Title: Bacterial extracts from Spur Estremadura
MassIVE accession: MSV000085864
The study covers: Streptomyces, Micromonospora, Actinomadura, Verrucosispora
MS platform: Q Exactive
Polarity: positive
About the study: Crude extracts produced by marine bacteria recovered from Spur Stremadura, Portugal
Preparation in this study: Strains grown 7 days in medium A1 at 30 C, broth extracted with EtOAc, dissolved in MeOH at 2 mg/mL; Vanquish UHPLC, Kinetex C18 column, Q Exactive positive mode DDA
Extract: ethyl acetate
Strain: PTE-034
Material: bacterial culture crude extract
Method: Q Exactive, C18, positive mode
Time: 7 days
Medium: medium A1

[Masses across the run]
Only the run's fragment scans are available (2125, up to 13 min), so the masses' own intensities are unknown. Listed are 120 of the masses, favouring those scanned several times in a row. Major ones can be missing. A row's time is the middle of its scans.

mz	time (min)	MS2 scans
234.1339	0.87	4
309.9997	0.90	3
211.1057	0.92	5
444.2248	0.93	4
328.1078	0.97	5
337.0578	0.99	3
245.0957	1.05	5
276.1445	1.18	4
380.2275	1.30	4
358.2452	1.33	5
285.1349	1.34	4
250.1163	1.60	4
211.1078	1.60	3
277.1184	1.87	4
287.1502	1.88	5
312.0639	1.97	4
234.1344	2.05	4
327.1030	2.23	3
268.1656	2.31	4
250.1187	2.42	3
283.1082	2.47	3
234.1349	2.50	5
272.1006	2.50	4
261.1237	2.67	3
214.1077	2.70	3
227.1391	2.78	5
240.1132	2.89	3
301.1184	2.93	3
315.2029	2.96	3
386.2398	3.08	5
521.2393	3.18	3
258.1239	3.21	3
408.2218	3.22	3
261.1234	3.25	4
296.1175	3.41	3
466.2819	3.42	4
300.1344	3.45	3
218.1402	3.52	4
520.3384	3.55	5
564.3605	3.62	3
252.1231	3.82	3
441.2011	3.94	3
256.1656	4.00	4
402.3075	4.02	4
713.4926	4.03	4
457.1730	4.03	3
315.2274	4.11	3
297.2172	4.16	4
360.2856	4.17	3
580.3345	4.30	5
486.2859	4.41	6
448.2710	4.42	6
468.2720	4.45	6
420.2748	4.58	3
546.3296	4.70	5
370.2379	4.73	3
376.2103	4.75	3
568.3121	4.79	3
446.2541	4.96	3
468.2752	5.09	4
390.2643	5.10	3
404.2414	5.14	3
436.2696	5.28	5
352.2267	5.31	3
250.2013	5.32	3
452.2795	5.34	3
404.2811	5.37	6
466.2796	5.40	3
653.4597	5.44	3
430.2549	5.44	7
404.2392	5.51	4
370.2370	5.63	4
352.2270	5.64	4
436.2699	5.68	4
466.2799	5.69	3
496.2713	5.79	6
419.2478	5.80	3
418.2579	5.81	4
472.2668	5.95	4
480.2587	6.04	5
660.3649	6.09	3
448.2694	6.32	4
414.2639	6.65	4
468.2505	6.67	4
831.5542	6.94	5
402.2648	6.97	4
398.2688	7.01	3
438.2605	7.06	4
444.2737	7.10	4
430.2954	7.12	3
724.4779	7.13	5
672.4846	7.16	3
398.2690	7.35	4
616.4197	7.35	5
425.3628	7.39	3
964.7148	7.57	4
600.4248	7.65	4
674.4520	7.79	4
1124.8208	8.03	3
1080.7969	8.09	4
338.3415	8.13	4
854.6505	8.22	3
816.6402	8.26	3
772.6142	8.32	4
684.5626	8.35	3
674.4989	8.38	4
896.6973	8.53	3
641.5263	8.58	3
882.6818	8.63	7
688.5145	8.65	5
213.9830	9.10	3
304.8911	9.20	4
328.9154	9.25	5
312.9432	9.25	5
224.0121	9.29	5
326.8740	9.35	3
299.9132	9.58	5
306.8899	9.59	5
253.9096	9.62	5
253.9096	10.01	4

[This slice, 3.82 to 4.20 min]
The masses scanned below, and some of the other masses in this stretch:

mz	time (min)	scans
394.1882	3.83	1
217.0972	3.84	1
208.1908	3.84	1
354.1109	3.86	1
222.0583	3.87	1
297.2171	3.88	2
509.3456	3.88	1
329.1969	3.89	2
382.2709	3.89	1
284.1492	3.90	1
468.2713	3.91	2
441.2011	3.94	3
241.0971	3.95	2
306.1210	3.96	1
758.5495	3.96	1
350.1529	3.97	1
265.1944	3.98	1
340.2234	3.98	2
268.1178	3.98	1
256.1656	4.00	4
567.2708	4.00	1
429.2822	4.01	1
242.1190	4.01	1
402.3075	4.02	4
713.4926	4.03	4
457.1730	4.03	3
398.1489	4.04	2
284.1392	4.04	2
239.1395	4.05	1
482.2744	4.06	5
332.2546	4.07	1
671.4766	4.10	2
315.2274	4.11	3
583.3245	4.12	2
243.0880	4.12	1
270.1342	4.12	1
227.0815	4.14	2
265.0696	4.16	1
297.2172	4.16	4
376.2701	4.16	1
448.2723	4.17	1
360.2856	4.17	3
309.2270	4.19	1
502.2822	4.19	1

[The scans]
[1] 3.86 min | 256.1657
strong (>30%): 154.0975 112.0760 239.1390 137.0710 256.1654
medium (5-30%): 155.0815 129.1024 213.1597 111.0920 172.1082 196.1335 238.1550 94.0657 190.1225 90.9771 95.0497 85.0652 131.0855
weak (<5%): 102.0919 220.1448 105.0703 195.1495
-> Tentative composition C12H22N3O3+.
Fragment ions: 256.1654 C12H22N3O3+ (precursor); 239.1390 C12H19N2O3+ loss of NH3; 238.1550 C12H20N3O2+ loss of H2O; 220.1448 C12H18N3O+ loss of 2 H2O; 213.1597 C11H21N2O2+ loss of HNCO; 196.1335 C11H18NO2+ loss of CH4N2O; 195.1495 C11H19N2O+ loss of CH3NO2; 172.1082 C7H14N3O2+ loss of C5H8O; 155.0815 C7H11N2O2+; 154.0975 C7H12N3O+; 137.0710 C7H9N2O+; 131.0855 C10H11+; 129.1024 C6H13N2O+; 112.0760 C6H10NO+; 111.0920 C6H11N2+; 105.0703 C8H9+; 102.0919 C5H12NO+; 95.0497 C6H7O+; 94.0657 C6H8N+; 85.0652 C5H9O+

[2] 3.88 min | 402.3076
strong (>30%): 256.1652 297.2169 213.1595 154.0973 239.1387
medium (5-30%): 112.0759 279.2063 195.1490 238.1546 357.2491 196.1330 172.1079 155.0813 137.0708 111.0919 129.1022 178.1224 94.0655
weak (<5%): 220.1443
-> Precursor loses C2H7N to 357.2491. Small ions: 172.1079 C7H14N3O2+, 154.0973 C7H12N3O+, 111.0919 C6H11N2+, 94.0655 C6H8N+. Formula: undetermined. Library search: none.

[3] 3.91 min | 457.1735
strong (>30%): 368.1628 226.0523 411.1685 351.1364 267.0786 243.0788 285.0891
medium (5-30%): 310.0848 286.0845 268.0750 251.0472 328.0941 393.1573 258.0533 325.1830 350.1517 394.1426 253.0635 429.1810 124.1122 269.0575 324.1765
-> Likely iron adduct ion: FeC17H37O10+.

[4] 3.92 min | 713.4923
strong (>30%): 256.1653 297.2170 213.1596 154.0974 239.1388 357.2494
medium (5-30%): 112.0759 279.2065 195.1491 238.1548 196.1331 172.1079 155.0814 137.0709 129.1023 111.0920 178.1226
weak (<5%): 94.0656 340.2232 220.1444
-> Small ions: 172.1079 C7H14N3O2+, 154.0974 C7H12N3O+, 111.0920 C6H11N2+. Formula: undetermined. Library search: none.

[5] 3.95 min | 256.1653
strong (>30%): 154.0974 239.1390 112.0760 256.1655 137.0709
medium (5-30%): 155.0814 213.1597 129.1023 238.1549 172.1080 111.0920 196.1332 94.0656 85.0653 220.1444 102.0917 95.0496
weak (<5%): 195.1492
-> Tentative composition C12H22N3O3+.
Fragment ions: 256.1655 C12H22N3O3+ (precursor); 239.1390 C12H19N2O3+ loss of NH3; 238.1549 C12H20N3O2+ loss of H2O; 220.1444 C12H18N3O+ loss of 2 H2O; 213.1597 C11H21N2O2+ loss of HNCO; 196.1332 C11H18NO2+ loss of CH4N2O; 172.1080 C7H14N3O2+ loss of C5H8O; 155.0814 C7H11N2O2+; 154.0974 C7H12N3O+; 137.0709 C7H9N2O+; 129.1023 C6H13N2O+; 112.0760 C6H10NO+; 111.0920 C6H11N2+; 102.0917 C5H12NO+; 95.0496 C6H7O+; 94.0656 C6H8N+; 85.0653 C5H9O+

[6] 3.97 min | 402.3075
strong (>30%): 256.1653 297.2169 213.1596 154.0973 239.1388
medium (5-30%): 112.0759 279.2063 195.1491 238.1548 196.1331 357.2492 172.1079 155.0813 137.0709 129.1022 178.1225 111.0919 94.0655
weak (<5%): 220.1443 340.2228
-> Precursor loses C2H7N to 357.2492. Small ions: 172.1079 C7H14N3O2+, 154.0973 C7H12N3O+, 111.0919 C6H11N2+, 94.0655 C6H8N+. Formula: undetermined. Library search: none.

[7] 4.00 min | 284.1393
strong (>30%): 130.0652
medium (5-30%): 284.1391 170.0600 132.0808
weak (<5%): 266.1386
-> Level 2: cyclo(L-Trp-L-Pro) | C16H17N3O2 | [M+H]+ | O=C1NC(Cc2c[nH]c3ccccc23)C(=O)N2CCCC12.
Fragment ions: 284.1391 C16H18N3O2+ (precursor); 170.0600 C11H8NO+; 132.0808 C9H10N+ (*Cc1c[nH]c2ccccc12); 130.0652 C9H8N+ indolylmethyl (quinolinium)

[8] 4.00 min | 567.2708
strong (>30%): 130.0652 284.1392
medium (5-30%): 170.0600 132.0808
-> Elutes with scan 7, and the two masses fit one molecule, C16H17N3O2, as [M+H]+ there and [2M+H]+ here. The ion is then C32H35N6O4+.
Fragment ions: 284.1392 C16H18N3O2+; 170.0600 C11H8NO+; 132.0808 C9H10N+; 130.0652 C9H8N+

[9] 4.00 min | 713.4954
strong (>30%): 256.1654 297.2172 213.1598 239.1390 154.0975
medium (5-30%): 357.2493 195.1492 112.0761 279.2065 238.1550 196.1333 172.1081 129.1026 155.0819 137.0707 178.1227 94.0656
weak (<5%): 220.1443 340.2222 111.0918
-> Small ions: 154.0975 C7H12N3O+, 112.0761 C6H10NO+, 94.0656 C6H8N+. Formula: undetermined. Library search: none.

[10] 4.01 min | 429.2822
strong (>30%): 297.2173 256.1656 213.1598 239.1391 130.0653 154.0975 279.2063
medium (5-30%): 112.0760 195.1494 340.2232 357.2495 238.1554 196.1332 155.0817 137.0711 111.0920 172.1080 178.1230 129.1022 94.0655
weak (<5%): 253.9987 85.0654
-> Small ions: 130.0653 C9H8N+, 111.0920 C6H11N2+, 94.0655 C6H8N+. Commonly read as 130.0653 (indole methylene), though other structures fit. Formula: undetermined. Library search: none.

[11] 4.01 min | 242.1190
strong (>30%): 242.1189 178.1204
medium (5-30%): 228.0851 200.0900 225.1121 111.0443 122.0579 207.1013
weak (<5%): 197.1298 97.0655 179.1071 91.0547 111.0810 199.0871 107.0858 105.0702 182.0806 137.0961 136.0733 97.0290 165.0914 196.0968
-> Small ions: 107.0858 C8H11+, 105.0702 C8H9+, 97.0655 C6H9O+, 91.0547 C7H7+. Formula: undetermined. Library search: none.

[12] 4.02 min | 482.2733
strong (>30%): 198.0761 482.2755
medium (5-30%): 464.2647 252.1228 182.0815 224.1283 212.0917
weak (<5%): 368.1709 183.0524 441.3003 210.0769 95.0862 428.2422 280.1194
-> Tentative composition C25H40NO8+. Another ion of the same compound would help confirm this.
Fragment ions: 482.2755 C25H40NO8+ (precursor); 464.2647 C25H38NO7+ loss of H2O; 368.1709 C18H26NO7+; 252.1228 C13H18NO4+; 224.1283 C12H18NO3+; 212.0917 C10H14NO4+; 198.0761 C9H12NO4+; 182.0815 C9H12NO3+

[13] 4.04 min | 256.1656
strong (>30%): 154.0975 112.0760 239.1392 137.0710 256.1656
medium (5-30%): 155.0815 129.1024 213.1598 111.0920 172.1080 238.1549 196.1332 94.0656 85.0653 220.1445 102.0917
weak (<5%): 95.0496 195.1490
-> Tentative composition C12H22N3O3+.
Fragment ions: 256.1656 C12H22N3O3+ (precursor); 239.1392 C12H19N2O3+ loss of NH3; 238.1549 C12H20N3O2+ loss of H2O; 220.1445 C12H18N3O+ loss of 2 H2O; 213.1598 C11H21N2O2+ loss of HNCO; 196.1332 C11H18NO2+ loss of CH4N2O; 172.1080 C7H14N3O2+ loss of C5H8O; 155.0815 C7H11N2O2+; 154.0975 C7H12N3O+; 137.0710 C7H9N2O+; 129.1024 C6H13N2O+; 112.0760 C6H10NO+; 111.0920 C6H11N2+; 102.0917 C5H12NO+; 95.0496 C6H7O+; 94.0656 C6H8N+; 85.0653 C5H9O+

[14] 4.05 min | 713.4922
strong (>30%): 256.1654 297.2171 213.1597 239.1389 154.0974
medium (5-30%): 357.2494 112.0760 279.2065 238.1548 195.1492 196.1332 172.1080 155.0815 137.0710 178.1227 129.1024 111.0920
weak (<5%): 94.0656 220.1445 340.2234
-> Small ions: 172.1080 C7H14N3O2+, 154.0974 C7H12N3O+, 111.0920 C6H11N2+. Formula: undetermined. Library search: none.

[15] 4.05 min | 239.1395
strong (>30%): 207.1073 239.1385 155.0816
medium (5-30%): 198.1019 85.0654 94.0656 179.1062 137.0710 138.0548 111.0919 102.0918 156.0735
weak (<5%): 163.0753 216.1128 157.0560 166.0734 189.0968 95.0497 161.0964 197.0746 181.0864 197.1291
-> Tentative composition C12H19N2O3+. This scan alone may not settle the call. Some main peaks are unassigned, so the spectrum may be mixed.

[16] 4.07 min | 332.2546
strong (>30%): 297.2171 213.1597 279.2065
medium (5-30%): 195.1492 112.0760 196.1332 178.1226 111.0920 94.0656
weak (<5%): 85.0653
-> Likely formula C16H30N2O4 ([M+NH4]+, ion C16H34N3O4+).
Fragment ions: 297.2171 C16H29N2O3+ loss of H2O + NH3; 279.2065 C16H27N2O2+ loss of 2 H2O + NH3; 213.1597 C11H21N2O2+; 178.1226 C11H16NO+; 112.0760 C6H10NO+; 111.0920 C6H11N2+; 94.0656 C6H8N+; 85.0653 C5H9O+
Chance of each structure for C16H30N2O4 [M+NH4]+: 42% CC(C)CC(=O)NCC1CCC(NC(=O)CC(C)C)C(O)O1; 58% none of these

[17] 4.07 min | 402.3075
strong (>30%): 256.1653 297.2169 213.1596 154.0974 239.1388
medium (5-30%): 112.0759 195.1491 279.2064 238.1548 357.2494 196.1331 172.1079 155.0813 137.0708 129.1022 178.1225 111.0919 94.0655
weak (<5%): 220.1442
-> Precursor loses C2H7N to 357.2494. Small ions: 172.1079 C7H14N3O2+, 154.0974 C7H12N3O+, 111.0919 C6H11N2+, 94.0655 C6H8N+. Formula: undetermined. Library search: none.

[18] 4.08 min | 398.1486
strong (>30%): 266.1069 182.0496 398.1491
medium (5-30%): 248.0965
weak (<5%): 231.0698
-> [M+H]+ of C16H23N5O5S, probably 2-Methylthioribosyl-trans-zeatin, CSc1nc(NCC=C(C)CO)c2ncn(C3OC(CO)C(O)C3O)c2n1.
Fragment ions: 398.1491 C16H24N5O5S+ (precursor); 266.1069 C11H16N5OS+ (*n1cnc2c(NCC=C(C)CO)nc(SC)nc21)
Chance of each structure for C16H23N5O5S [M+H]+: 71% 2-Methylthioribosyl-trans-zeatin, CSc1nc(NCC=C(C)CO)c2ncn(C3OC(CO)C(O)C3O)c2n1; 29% none of these

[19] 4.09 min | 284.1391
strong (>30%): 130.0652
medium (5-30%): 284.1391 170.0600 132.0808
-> Level 2: cyclo(L-Trp-L-Pro) | C16H17N3O2 | [M+H]+ | O=C1NC(Cc2c[nH]c3ccccc23)C(=O)N2CCCC12 A positional isomer or stereoisomer could give the same spectrum.
Fragment ions: 284.1391 C16H18N3O2+ (precursor); 170.0600 C11H8NO+; 132.0808 C9H10N+ (*Cc1c[nH]c2ccccc12); 130.0652 C9H8N+ indolylmethyl (quinolinium)

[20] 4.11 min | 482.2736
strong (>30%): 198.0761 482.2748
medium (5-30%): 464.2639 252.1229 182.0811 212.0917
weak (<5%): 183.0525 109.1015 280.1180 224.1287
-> Tentative composition C25H40NO8+. Another ion of the same compound would help confirm this.
Fragment ions: 482.2748 C25H40NO8+ (precursor); 464.2639 C25H38NO7+ loss of H2O; 252.1229 C13H18NO4+; 212.0917 C10H14NO4+; 198.0761 C9H12NO4+; 182.0811 C9H12NO3+

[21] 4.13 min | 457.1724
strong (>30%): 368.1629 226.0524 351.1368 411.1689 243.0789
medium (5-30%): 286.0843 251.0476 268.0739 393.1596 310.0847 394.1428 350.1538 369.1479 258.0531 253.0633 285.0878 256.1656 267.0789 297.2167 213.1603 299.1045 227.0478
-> Likely iron adduct ion: FeC17H37O10+.

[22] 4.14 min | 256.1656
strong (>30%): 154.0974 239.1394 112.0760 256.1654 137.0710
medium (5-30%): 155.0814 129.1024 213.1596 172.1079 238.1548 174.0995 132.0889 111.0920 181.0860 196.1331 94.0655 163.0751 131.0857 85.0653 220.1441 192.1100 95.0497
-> Tentative composition C12H22N3O3+.
Fragment ions: 256.1654 C12H22N3O3+ (precursor); 239.1394 C12H19N2O3+ loss of NH3; 238.1548 C12H20N3O2+ loss of H2O; 220.1441 C12H18N3O+ loss of 2 H2O; 213.1596 C11H21N2O2+ loss of HNCO; 196.1331 C11H18NO2+ loss of CH4N2O; 181.0860 C10H13O3+ loss of C2H9N3; 172.1079 C7H14N3O2+ loss of C5H8O; 163.0751 C10H11O2+; 155.0814 C7H11N2O2+; 154.0974 C7H12N3O+; 137.0710 C7H9N2O+; 131.0857 C10H11+; 129.1024 C6H13N2O+; 112.0760 C6H10NO+; 111.0920 C6H11N2+; 95.0497 C6H7O+; 94.0655 C6H8N+; 85.0653 C5H9O+

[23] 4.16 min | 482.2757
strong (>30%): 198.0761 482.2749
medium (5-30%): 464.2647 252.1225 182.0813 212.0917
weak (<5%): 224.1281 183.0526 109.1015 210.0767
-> Precursor ion composition C25H40NO8+; no structure assigned.
Fragment ions: 482.2749 C25H40NO8+ (precursor); 464.2647 C25H38NO7+ loss of H2O; 252.1225 C13H18NO4+; 224.1281 C12H18NO3+; 212.0917 C10H14NO4+; 198.0761 C9H12NO4+; 182.0813 C9H12NO3+

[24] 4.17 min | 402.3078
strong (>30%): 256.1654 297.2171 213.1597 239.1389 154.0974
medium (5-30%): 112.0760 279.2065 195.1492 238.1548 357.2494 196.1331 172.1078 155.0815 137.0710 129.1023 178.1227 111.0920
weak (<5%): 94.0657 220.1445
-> Precursor loses C2H7N to 357.2494. Small ions: 172.1078 C7H14N3O2+, 154.0974 C7H12N3O+, 111.0920 C6H11N2+. Formula: undetermined. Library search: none.

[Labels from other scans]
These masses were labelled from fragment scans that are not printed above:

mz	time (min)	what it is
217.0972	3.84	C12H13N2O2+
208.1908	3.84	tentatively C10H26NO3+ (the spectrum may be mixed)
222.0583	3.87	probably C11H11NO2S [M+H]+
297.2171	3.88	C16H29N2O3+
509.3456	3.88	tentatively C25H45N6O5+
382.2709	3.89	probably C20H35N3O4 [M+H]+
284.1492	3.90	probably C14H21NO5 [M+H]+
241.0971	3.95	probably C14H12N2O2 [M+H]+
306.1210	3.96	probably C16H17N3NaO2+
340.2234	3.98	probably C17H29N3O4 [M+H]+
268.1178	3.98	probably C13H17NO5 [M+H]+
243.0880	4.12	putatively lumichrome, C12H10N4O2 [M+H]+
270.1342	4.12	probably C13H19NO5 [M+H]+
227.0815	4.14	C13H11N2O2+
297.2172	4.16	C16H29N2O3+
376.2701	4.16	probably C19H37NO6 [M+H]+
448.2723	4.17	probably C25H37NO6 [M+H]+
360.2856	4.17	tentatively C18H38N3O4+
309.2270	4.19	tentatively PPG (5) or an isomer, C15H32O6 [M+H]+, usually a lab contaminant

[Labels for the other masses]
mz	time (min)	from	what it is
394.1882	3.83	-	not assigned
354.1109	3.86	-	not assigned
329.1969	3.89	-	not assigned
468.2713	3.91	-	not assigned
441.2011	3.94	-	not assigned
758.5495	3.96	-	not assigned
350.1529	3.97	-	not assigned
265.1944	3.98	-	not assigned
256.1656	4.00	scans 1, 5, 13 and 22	tentatively C12H22N3O3+
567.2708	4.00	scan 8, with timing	probably [2M+H]+ of the molecule that gives 284.1392 (putatively cyclo(L-Trp-L-Pro))
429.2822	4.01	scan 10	not assigned
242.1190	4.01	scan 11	not assigned
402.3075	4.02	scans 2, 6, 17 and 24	not assigned
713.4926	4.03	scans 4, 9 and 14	not assigned
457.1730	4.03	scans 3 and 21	probably an iron adduct ion
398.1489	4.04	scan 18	likely 2-Methylthioribosyl-trans-zeatin, C16H23N5O5S [M+H]+
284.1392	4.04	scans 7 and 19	putatively cyclo(L-Trp-L-Pro), C16H17N3O2 [M+H]+
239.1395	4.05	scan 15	tentatively C12H19N2O3+ (the spectrum may be mixed)
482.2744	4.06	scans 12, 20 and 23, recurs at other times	tentatively C25H40NO8+ (perhaps background, or a peak's tail)
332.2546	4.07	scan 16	probably C16H30N2O4 [M+NH4]+
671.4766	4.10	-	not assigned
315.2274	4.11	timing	probably [M+H]+ of the molecule that gives 332.2546 (C16H30N2O4)
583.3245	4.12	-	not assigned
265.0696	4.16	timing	probably [M+Na]+ of the molecule that gives 243.0880 (putatively lumichrome)
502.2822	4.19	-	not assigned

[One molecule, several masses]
- At 4.04 min, 2 masses probably come from one molecule, putatively cyclo(L-Trp-L-Pro) (C16H17N3O2): 284.1392 [M+H]+ and 567.2708 [2M+H]+.
- At 4.07 min, 2 masses probably come from one molecule, C16H30N2O4: 332.2546 [M+NH4]+ and 315.2274 [M+H]+.
- At 4.12 min, 2 masses probably come from one molecule, putatively lumichrome (C12H10N4O2): 243.0880 [M+H]+ and 265.0696 [M+Na]+.